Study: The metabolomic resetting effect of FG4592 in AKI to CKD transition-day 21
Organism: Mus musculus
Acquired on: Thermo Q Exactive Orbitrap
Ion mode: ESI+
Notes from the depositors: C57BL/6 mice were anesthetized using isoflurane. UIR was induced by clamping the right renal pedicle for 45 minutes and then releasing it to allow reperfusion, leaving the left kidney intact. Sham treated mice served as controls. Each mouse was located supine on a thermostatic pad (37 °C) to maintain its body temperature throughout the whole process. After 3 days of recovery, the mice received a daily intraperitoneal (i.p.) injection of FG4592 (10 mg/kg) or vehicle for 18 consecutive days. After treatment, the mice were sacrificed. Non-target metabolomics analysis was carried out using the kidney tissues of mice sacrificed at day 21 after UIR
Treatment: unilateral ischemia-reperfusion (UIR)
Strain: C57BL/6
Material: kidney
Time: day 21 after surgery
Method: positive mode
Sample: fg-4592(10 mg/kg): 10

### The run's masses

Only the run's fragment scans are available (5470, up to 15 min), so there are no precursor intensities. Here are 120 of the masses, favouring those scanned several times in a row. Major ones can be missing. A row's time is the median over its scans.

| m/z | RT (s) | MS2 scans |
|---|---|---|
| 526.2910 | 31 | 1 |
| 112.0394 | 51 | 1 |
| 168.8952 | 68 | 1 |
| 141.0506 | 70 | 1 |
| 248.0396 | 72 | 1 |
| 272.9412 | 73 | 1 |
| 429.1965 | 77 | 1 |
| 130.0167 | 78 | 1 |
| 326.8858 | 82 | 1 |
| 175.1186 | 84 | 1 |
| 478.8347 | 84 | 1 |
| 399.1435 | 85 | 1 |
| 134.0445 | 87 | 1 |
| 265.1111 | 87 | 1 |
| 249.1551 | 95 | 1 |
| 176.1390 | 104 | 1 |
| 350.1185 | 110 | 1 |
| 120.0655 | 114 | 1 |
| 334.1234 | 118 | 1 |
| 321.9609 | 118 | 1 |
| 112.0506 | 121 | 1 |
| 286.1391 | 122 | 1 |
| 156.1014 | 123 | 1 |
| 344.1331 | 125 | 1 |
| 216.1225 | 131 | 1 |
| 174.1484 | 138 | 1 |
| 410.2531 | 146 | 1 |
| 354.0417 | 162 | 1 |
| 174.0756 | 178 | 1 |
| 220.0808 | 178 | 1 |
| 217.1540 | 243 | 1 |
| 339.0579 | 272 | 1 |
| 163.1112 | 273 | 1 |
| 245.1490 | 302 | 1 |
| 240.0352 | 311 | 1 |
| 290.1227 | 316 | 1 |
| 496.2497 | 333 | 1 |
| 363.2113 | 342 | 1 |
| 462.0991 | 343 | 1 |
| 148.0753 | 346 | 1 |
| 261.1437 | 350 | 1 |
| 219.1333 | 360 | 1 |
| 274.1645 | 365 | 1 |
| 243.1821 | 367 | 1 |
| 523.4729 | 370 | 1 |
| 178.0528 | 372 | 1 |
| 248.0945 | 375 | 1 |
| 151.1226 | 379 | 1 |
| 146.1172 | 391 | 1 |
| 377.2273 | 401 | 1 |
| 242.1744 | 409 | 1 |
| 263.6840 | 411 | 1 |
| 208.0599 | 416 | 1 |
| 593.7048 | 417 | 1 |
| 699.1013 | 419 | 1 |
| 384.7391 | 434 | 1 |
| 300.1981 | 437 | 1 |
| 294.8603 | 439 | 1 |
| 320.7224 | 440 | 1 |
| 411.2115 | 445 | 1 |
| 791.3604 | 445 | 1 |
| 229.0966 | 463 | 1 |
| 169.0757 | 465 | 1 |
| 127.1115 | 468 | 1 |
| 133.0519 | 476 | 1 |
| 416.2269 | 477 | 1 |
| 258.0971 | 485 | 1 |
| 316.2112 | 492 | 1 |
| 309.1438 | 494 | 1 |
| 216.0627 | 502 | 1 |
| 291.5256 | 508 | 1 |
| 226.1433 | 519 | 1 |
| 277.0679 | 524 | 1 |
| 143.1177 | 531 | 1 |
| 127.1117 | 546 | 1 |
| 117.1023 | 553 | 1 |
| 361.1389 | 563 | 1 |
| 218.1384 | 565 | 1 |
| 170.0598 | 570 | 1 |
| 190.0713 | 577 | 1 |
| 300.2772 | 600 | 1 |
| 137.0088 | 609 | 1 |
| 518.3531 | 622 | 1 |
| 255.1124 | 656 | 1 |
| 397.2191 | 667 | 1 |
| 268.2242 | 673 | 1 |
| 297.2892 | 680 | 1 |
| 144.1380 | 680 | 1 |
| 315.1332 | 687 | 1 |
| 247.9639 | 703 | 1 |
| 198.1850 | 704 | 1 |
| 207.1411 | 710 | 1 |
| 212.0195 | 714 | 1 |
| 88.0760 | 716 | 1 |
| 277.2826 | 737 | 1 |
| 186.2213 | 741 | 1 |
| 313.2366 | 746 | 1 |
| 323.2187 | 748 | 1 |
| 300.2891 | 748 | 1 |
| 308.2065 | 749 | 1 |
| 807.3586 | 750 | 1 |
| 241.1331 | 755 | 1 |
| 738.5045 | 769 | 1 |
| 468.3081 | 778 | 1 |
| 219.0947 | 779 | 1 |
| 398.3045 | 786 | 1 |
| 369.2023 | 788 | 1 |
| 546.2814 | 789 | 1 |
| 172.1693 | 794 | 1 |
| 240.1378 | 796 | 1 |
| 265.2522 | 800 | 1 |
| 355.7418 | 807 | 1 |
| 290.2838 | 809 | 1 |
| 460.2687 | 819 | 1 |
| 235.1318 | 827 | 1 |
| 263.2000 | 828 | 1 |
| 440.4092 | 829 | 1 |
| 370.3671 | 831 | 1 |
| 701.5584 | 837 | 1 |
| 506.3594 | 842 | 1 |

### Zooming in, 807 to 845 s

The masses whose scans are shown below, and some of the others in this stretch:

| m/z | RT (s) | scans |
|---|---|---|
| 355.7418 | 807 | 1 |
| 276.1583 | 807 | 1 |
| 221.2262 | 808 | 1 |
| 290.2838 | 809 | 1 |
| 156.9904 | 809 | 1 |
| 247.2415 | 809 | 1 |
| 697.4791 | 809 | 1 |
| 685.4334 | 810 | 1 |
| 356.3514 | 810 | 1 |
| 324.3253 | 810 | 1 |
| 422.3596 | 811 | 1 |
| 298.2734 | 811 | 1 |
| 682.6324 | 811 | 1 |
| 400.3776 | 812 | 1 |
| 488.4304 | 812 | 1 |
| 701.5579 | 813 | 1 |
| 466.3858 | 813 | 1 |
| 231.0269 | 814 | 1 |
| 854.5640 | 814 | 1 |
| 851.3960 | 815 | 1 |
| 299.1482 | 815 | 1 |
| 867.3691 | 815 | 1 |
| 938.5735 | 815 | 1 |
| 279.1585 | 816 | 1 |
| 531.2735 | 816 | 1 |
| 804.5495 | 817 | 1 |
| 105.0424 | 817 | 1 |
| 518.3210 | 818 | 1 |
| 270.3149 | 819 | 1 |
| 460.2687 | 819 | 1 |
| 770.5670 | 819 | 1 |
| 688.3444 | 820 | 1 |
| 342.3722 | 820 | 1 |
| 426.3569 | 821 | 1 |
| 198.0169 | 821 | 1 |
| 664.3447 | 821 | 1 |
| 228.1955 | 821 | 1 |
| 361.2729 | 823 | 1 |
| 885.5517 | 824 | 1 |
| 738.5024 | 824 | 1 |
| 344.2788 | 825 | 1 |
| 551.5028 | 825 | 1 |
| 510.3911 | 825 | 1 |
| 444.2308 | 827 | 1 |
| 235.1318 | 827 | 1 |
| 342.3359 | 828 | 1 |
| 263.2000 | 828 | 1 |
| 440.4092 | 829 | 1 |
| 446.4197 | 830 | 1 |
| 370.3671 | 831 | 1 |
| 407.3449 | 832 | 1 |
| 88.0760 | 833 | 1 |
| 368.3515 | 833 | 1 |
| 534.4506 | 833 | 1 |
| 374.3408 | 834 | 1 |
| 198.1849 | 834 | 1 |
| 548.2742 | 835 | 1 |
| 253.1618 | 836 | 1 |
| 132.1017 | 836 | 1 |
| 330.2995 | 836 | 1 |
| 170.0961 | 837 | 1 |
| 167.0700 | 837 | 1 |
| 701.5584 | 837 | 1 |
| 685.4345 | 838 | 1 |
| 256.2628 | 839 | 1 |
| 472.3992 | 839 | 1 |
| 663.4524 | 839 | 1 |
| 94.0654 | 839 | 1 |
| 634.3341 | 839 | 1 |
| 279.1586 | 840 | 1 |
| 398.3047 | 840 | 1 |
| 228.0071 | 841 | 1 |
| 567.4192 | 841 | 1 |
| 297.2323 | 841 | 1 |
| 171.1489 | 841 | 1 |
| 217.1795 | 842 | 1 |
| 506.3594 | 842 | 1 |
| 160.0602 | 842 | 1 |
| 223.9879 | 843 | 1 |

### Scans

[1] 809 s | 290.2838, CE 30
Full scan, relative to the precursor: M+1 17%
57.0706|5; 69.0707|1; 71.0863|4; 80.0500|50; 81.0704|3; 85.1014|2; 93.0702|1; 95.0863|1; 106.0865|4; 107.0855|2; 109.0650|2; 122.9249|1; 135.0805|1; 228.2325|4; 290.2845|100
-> [M]+ of C20H36N; a weak lead is 1-pentadecylpyridin-1-ium, CCCCCCCCCCCCCCC[n+]1ccccc1 or something close to it. Estimated probability 0.55.
Annotated peaks:
57.0706 C4H9+
71.0863 C5H11+
80.0500 C5H6N+
81.0704 C6H9+
85.1014 C6H13+
290.2845 C20H36N+ (precursor)

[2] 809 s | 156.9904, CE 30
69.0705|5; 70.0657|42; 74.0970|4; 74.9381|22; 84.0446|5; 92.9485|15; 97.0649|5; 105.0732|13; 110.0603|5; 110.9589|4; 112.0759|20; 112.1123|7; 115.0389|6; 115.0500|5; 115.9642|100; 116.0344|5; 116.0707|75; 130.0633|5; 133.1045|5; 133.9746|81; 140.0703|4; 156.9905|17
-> Reads as inorganic or metal-containing ion. This scan alone may not settle the call. Estimated probability 0.78.

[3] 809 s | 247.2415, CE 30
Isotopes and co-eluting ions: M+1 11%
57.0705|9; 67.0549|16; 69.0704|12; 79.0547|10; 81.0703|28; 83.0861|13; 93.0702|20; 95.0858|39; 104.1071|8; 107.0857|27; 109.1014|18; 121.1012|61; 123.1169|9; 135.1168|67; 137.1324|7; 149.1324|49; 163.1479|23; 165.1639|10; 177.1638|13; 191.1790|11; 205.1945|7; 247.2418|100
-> Composition C18H31+; not identified further. Estimated probability 1.00.
Annotated peaks:
57.0705 C4H9+
67.0549 C5H7+
69.0704 C5H9+
79.0547 C6H7+
81.0703 C6H9+
83.0861 C6H11+
93.0702 C7H9+
95.0858 C7H11+
107.0857 C8H11+
109.1014 C8H13+
121.1012 C9H13+
123.1169 C9H15+
135.1168 C10H15+
137.1324 C10H17+
149.1324 C11H17+
163.1479 C12H19+
165.1639 C12H21+
177.1638 C13H21+
191.1790 C14H23+
205.1945 C15H25+
247.2418 C18H31+ (precursor)

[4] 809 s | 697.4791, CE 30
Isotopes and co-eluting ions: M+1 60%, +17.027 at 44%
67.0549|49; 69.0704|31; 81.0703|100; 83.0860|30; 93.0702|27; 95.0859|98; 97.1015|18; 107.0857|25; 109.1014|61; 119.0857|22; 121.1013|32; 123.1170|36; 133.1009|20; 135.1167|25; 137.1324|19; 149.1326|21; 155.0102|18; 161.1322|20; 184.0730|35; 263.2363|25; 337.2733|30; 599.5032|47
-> Mass differences fit H3PO4 to 599.5032. By mass alone: 161.1322 C12H17+, 149.1326 C11H17+, 137.1324 C10H17+, 135.1167 C10H15+, 133.1009 C10H13+, 123.1170 C9H15+, 121.1013 C9H13+, 119.0857 C9H11+, 109.1014 C8H13+, 107.0857 C8H11+, 97.1015 C7H13+, 95.0859 C7H11+, 93.0702 C7H9+, 83.0860 C6H11+, 81.0703 C6H9+, 69.0704 C5H9+, 67.0549 C5H7+.

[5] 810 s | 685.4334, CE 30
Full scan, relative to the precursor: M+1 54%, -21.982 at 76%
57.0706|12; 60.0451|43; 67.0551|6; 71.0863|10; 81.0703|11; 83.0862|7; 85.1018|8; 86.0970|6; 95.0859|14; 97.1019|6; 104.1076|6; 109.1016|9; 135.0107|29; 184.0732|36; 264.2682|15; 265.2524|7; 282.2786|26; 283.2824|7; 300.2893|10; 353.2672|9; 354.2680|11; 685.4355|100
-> By mass alone: 109.1016 C8H13+, 104.1076 C5H14NO+, 97.1019 C7H13+, 95.0859 C7H11+, 86.0970 C5H12N+, 85.1018 C6H13+, 83.0862 C6H11+, 81.0703 C6H9+.

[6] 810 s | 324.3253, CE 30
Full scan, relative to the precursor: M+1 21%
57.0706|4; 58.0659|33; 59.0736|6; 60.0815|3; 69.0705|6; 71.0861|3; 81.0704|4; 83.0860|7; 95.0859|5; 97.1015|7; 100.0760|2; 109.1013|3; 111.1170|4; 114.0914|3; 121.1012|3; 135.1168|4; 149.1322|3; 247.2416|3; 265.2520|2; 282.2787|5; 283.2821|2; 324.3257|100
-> Tentative composition C21H42NO+. Estimated probability 0.63.
Annotated peaks:
57.0706 C4H9+
58.0659 C3H8N+
60.0815 C3H10N+
69.0705 C5H9+
71.0861 C5H11+
81.0704 C6H9+
83.0860 C6H11+
95.0859 C7H11+
97.1015 C7H13+
100.0760 C5H10NO+
109.1013 C8H13+
111.1170 C8H15+
114.0914 C6H12NO+
121.1012 C9H13+
135.1168 C10H15+
149.1322 C11H17+
247.2416 C18H31+
265.2520 C18H33O+
282.2787 C18H36NO+
324.3257 C21H42NO+ (precursor)

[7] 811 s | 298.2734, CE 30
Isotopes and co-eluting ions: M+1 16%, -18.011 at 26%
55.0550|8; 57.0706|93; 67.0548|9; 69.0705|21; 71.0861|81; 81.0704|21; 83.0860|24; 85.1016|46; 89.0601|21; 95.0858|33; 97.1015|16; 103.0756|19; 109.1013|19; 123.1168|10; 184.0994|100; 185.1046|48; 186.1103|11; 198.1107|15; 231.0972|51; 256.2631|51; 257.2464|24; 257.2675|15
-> Composition C18H36NO2+; not identified further. Estimated probability 0.98.
Annotated peaks:
55.0550 C4H7+
57.0706 C4H9+
67.0548 C5H7+
69.0705 C5H9+
71.0861 C5H11+
81.0704 C6H9+
83.0860 C6H11+
85.1016 C6H13+
95.0858 C7H11+
97.1015 C7H13+
103.0756 C5H11O2+
109.1013 C8H13+
123.1168 C9H15+
256.2631 C16H34NO+

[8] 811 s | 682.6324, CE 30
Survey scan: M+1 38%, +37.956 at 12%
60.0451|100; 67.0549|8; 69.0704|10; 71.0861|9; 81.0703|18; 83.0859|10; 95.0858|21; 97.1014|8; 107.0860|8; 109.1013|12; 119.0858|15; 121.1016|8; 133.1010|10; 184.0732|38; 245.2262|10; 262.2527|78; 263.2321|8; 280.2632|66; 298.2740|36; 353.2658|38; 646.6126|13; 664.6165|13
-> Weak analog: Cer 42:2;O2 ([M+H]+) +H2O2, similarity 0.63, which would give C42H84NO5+. Ranked ion formulas (unconfirmed): C42H84NO5+ 0.89. If C42H84NO5+: assigned product ions: 646.6126 C42H80NO3+, 298.2740 C18H36NO2+, 280.2632 C18H34NO+, 262.2527 C18H32N+, 245.2262 C18H29+, 133.1010 C10H13+, 121.1016 C9H13+, 119.0858 C9H11+, 109.1013 C8H13+, 107.0860 C8H11+, 97.1014 C7H13+, 95.0858 C7H11+, 83.0859 C6H11+, 81.0703 C6H9+, 71.0861 C5H11+, 69.0704 C5H9+, 67.0549 C5H7+. Mass differences fit 2 H2O to 646.6126.

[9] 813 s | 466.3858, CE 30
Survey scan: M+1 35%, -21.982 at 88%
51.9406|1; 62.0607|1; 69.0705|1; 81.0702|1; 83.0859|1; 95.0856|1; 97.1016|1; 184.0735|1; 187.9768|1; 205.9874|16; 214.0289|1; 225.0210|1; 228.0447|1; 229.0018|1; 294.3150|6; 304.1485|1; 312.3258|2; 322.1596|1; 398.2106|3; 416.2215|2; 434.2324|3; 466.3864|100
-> Composition C26H53NNaO4+; not identified further. This ion alone may not settle the call.

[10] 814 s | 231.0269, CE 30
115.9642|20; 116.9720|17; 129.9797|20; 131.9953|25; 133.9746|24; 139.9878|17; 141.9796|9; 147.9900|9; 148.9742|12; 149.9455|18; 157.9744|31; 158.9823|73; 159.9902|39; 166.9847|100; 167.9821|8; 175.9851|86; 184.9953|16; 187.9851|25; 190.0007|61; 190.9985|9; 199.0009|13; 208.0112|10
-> Reads as inorganic or metal-containing ion. Estimated probability 0.80.

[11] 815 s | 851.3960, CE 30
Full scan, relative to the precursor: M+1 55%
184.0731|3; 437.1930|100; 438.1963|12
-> Tentative composition C48H60NaO12+. Estimated probability 0.73.
Annotated peaks:
437.1930 C24H30NaO6+

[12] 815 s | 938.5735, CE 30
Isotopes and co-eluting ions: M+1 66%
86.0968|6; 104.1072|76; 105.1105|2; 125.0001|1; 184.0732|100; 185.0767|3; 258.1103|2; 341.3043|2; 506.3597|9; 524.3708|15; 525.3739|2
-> By mass alone: 104.1072 C5H14NO+, 86.0968 C5H12N+.

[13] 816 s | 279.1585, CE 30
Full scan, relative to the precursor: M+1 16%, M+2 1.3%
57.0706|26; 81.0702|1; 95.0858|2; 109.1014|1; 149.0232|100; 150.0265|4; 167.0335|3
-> [M+H]+ of C16H22O4; a weak lead is Dibutyl phthalate, CCCCOC(=O)c1ccccc1C(=O)OCCCC or something close to it. Estimated probability 0.55. Likely class: Benzene and substituted derivatives.
Annotated peaks:
57.0706 C4H9+
149.0232 C8H5O3+

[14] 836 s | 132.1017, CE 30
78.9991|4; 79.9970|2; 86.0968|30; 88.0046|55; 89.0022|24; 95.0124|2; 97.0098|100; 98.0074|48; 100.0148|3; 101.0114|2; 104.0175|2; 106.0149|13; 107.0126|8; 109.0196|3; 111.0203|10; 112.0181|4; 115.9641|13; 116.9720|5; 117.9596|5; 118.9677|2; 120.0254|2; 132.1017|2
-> Composition C6H14NO2+; not identified further. Some main peaks are unassigned, so the spectrum may be mixed. The spectrum may be mixed.

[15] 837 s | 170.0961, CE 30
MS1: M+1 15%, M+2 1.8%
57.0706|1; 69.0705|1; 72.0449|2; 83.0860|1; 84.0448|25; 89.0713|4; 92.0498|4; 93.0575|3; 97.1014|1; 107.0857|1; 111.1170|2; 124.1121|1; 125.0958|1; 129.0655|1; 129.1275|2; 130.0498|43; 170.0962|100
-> Tentative composition C12H12N+.

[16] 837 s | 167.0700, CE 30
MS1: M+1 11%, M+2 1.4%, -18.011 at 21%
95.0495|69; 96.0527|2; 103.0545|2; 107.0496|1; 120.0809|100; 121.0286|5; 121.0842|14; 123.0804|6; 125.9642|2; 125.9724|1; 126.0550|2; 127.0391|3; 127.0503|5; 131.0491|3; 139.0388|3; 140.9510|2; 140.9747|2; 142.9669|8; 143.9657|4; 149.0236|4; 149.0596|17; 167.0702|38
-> Mass differences fit H2O to 149.0596. By mass alone: 127.0503 C5H7N2O2+, 123.0804 C8H11O+, 95.0495 C6H7O+.

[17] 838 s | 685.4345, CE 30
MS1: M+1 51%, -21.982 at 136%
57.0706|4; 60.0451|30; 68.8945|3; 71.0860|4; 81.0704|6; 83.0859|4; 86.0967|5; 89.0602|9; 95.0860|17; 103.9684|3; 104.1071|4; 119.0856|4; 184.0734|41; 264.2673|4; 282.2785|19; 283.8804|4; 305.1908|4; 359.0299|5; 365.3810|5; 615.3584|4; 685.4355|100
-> By mass alone: 119.0856 C9H11+, 104.1071 C5H14NO+, 95.0860 C7H11+, 89.0602 C4H9O2+, 86.0967 C5H12N+, 83.0859 C6H11+, 81.0704 C6H9+, 71.0860 C5H11+, 60.0451 C2H6NO+.

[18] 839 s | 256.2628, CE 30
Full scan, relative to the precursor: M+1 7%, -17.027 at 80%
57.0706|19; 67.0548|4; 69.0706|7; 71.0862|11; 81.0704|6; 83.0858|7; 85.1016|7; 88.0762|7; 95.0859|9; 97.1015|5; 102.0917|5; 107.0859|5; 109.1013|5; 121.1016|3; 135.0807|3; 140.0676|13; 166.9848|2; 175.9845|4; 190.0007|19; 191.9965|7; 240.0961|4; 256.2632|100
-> Composition C16H34NO+; not identified further. Estimated probability 1.00. Likely class: Fatty Acyls.
Annotated peaks:
57.0706 C4H9+
67.0548 C5H7+
69.0706 C5H9+
71.0862 C5H11+
81.0704 C6H9+
83.0858 C6H11+
85.1016 C6H13+
88.0762 C4H10NO+
95.0859 C7H11+
97.1015 C7H13+
102.0917 C5H12NO+
107.0859 C8H11+
109.1013 C8H13+
121.1016 C9H13+
256.2632 C16H34NO+ (precursor)

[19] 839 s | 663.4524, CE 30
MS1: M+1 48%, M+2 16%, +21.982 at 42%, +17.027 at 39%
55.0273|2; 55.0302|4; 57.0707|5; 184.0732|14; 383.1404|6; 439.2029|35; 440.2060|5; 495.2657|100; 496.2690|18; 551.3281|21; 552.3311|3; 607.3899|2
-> Likely Tris(2,4-di-tert-butylphenyl)phosphate, CC(C)(C)c1ccc(OP(=O)(Oc2ccc(C(C)(C)C)cc2C(C)(C)C)Oc2ccc(C(C)(C)C)cc2C(C)(C)C)c(C(C)(C)C)c1 (C42H63O4P, [M+H]+). Estimated probability 0.82. Likely class: Organic phosphoric acids and derivatives.
Annotated peaks:
57.0707 C4H9+ (*C(C)(C)C)
383.1404 C22H24O4P+
439.2029 C26H32O4P+
495.2657 C30H40O4P+
551.3281 C34H48O4P+
Chance of each structure for C42H63O4P [M+H]+:
Tris(2,4-di-tert-butylphenyl)phosphate, CC(C)(C)c1ccc(OP(=O)(Oc2ccc(C(C)(C)C)cc2C(C)(C)C)Oc2ccc(C(C)(C)C)cc2C(C)(C)C)c(C(C)(C)C)c1: 82%
other: 18%

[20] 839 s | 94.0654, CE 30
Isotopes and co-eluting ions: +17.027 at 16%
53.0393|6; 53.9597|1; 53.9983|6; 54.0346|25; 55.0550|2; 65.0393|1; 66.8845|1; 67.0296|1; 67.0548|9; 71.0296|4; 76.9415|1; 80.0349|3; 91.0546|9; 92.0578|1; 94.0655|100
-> Tentative composition C6H8N+. Estimated probability 0.52.
Annotated peaks:
53.0393 C4H5+
54.0346 C3H4N+
55.0550 C4H7+
67.0548 C5H7+
94.0655 C6H8N+ (precursor)

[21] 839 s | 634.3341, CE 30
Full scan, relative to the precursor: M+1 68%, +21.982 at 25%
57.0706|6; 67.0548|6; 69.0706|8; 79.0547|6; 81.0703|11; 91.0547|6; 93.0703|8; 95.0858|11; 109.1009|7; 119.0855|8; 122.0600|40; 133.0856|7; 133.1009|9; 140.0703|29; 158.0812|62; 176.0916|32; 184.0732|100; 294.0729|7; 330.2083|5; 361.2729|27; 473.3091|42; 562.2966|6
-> By mass alone: 158.0812 C7H12NO3+, 133.1009 C10H13+, 122.0600 C7H8NO+, 119.0855 C9H11+, 109.1009 C8H13+, 95.0858 C7H11+, 93.0703 C7H9+, 91.0547 C7H7+, 81.0703 C6H9+, 79.0547 C6H7+, 67.0548 C5H7+.

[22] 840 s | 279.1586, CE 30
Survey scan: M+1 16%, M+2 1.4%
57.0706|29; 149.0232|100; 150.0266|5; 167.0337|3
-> [M+H]+ of C16H22O4; a weak lead is Dibutyl phthalate, CCCCOC(=O)c1ccccc1C(=O)OCCCC or something close to it. Estimated probability 0.55. Likely class: Benzene and substituted derivatives.
Annotated peaks:
57.0706 C4H9+
149.0232 C8H5O3+

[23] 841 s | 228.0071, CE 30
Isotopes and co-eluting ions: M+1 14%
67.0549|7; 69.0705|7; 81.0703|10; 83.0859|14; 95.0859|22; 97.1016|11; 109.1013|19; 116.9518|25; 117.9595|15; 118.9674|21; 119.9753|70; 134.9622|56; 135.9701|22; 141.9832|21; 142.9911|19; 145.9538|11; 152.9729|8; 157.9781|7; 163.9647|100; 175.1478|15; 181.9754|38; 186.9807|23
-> Reads as inorganic or metal-containing ion. Estimated probability 0.80.

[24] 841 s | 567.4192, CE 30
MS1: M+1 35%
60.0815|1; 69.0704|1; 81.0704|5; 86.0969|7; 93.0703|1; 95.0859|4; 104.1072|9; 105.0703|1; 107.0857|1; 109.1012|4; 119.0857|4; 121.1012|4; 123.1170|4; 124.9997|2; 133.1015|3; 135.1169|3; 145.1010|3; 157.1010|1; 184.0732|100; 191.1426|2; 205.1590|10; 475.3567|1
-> By mass alone: 104.1072 C5H14NO+, 86.0969 C5H12N+.

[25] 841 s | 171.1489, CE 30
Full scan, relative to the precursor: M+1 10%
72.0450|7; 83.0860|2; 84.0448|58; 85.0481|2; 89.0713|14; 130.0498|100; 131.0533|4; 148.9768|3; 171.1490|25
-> Tentative composition C9H19N2O+. Some main peaks are unassigned, so the spectrum may be mixed.

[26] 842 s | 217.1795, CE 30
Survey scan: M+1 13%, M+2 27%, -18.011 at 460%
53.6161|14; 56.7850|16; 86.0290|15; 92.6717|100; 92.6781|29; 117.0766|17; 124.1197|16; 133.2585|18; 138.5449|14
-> Tentative composition C12H25O3+. Some main peaks are unassigned, so the spectrum may be mixed.

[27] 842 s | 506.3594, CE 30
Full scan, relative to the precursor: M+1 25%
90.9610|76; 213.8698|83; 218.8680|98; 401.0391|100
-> Tentative composition C26H53NO6P+. Some main peaks are unassigned, so the spectrum may be mixed.

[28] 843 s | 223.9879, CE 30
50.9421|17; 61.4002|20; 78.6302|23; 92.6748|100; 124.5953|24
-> Reads as inorganic or metal-containing ion. This scan alone may not settle the call. Estimated probability 0.78.

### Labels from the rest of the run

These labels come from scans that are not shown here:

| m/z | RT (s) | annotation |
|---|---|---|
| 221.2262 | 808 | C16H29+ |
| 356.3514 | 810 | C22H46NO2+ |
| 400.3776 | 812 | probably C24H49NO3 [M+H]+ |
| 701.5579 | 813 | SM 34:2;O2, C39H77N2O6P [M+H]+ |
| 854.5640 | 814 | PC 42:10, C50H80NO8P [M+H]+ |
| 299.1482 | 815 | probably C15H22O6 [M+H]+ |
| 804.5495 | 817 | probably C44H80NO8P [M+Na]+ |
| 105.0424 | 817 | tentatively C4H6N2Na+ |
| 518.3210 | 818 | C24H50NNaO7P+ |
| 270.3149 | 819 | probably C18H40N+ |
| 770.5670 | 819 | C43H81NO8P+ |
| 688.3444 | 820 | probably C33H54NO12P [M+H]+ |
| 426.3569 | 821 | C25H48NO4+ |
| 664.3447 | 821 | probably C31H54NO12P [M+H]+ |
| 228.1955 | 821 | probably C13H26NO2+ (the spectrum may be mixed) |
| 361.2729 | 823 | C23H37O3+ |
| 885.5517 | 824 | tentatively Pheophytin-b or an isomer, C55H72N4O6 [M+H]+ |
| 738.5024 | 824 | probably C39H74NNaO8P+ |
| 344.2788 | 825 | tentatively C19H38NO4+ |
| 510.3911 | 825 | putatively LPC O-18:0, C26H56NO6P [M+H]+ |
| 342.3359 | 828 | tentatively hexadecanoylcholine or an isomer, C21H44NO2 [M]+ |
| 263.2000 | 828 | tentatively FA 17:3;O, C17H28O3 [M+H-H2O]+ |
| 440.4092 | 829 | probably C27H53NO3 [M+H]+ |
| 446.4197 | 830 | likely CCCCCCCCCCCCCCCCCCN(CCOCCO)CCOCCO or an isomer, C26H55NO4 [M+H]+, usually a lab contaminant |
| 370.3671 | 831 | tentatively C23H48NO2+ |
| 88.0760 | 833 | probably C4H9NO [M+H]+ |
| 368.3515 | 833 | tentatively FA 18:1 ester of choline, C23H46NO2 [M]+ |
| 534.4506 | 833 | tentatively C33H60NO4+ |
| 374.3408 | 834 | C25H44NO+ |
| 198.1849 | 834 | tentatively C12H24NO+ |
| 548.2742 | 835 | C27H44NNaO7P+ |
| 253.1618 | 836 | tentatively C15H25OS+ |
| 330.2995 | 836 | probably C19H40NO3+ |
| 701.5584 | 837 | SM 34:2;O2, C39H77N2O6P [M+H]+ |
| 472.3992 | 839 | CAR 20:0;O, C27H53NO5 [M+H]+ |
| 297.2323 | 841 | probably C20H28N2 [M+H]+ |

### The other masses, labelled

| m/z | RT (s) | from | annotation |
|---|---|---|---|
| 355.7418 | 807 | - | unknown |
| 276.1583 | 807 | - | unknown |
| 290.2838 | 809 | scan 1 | tentatively 1-pentadecylpyridin-1-ium or an isomer, C20H36N [M]+ |
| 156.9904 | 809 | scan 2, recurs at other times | probably an inorganic or metal-containing ion (perhaps background, or a peak's tail) |
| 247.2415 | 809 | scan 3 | C18H31+ |
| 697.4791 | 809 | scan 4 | unknown |
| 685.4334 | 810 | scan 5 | unknown |
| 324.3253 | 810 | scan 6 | tentatively C21H42NO+ |
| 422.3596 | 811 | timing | probably [M+Na]+ of the molecule that gives 400.3776 (C24H49NO3) |
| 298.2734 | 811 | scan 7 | C18H36NO2+ |
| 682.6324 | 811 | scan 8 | unknown |
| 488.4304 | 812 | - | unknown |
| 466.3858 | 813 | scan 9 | probably C26H53NNaO4+ |
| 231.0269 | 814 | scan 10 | probably an inorganic or metal-containing ion |
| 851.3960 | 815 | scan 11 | tentatively C48H60NaO12+ |
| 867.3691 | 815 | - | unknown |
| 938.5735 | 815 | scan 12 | unknown |
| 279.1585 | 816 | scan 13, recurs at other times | tentatively Dibutyl phthalate or an isomer, C16H22O4 [M+H]+, usually a lab contaminant (perhaps background, or a peak's tail) |
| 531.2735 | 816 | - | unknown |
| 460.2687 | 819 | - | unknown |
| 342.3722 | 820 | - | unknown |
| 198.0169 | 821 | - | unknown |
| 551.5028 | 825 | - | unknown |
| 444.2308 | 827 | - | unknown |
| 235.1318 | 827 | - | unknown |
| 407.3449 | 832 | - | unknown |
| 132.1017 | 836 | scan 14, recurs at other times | probably C6H14NO2+ (the spectrum may be mixed) (perhaps background, or a peak's tail) |
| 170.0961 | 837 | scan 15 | tentatively C12H12N+ |
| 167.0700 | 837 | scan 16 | unknown |
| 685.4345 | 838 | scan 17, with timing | probably [M+Na]+ of the molecule that gives 663.4524 (likely Tris(2,4-di-tert-butylphenyl)phosphate), usually a lab contaminant |
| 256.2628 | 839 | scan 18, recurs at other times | C16H34NO+ (perhaps background, or a peak's tail) |
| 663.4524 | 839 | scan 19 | likely Tris(2,4-di-tert-butylphenyl)phosphate, C42H63O4P [M+H]+, usually a lab contaminant |
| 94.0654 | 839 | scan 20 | tentatively C6H8N+ |
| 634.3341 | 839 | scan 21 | unknown |
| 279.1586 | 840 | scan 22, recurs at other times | tentatively Dibutyl phthalate or an isomer, C16H22O4 [M+H]+, usually a lab contaminant (perhaps background, or a peak's tail) |
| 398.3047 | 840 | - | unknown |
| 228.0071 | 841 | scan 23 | probably an inorganic or metal-containing ion |
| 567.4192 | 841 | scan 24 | unknown |
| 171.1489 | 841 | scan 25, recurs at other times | tentatively C9H19N2O+ (the spectrum may be mixed) (perhaps background, or a peak's tail) |
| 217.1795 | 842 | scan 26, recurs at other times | tentatively C12H25O3+ (the spectrum may be mixed) (perhaps background, or a peak's tail) |
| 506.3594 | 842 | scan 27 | tentatively C26H53NO6P+ (the spectrum may be mixed) |
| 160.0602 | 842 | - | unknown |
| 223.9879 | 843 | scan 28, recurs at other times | probably an inorganic or metal-containing ion (perhaps background, or a peak's tail) |

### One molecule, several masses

- At 812 s, 2 masses probably come from one molecule, C24H49NO3: 400.3776 [M+H]+ and 422.3596 [M+Na]+.
- At 839 s, 2 masses probably come from one molecule, likely Tris(2,4-di-tert-butylphenyl)phosphate (C42H63O4P), usually a lab contaminant: 663.4524 [M+H]+ and 685.4345 [M+Na]+.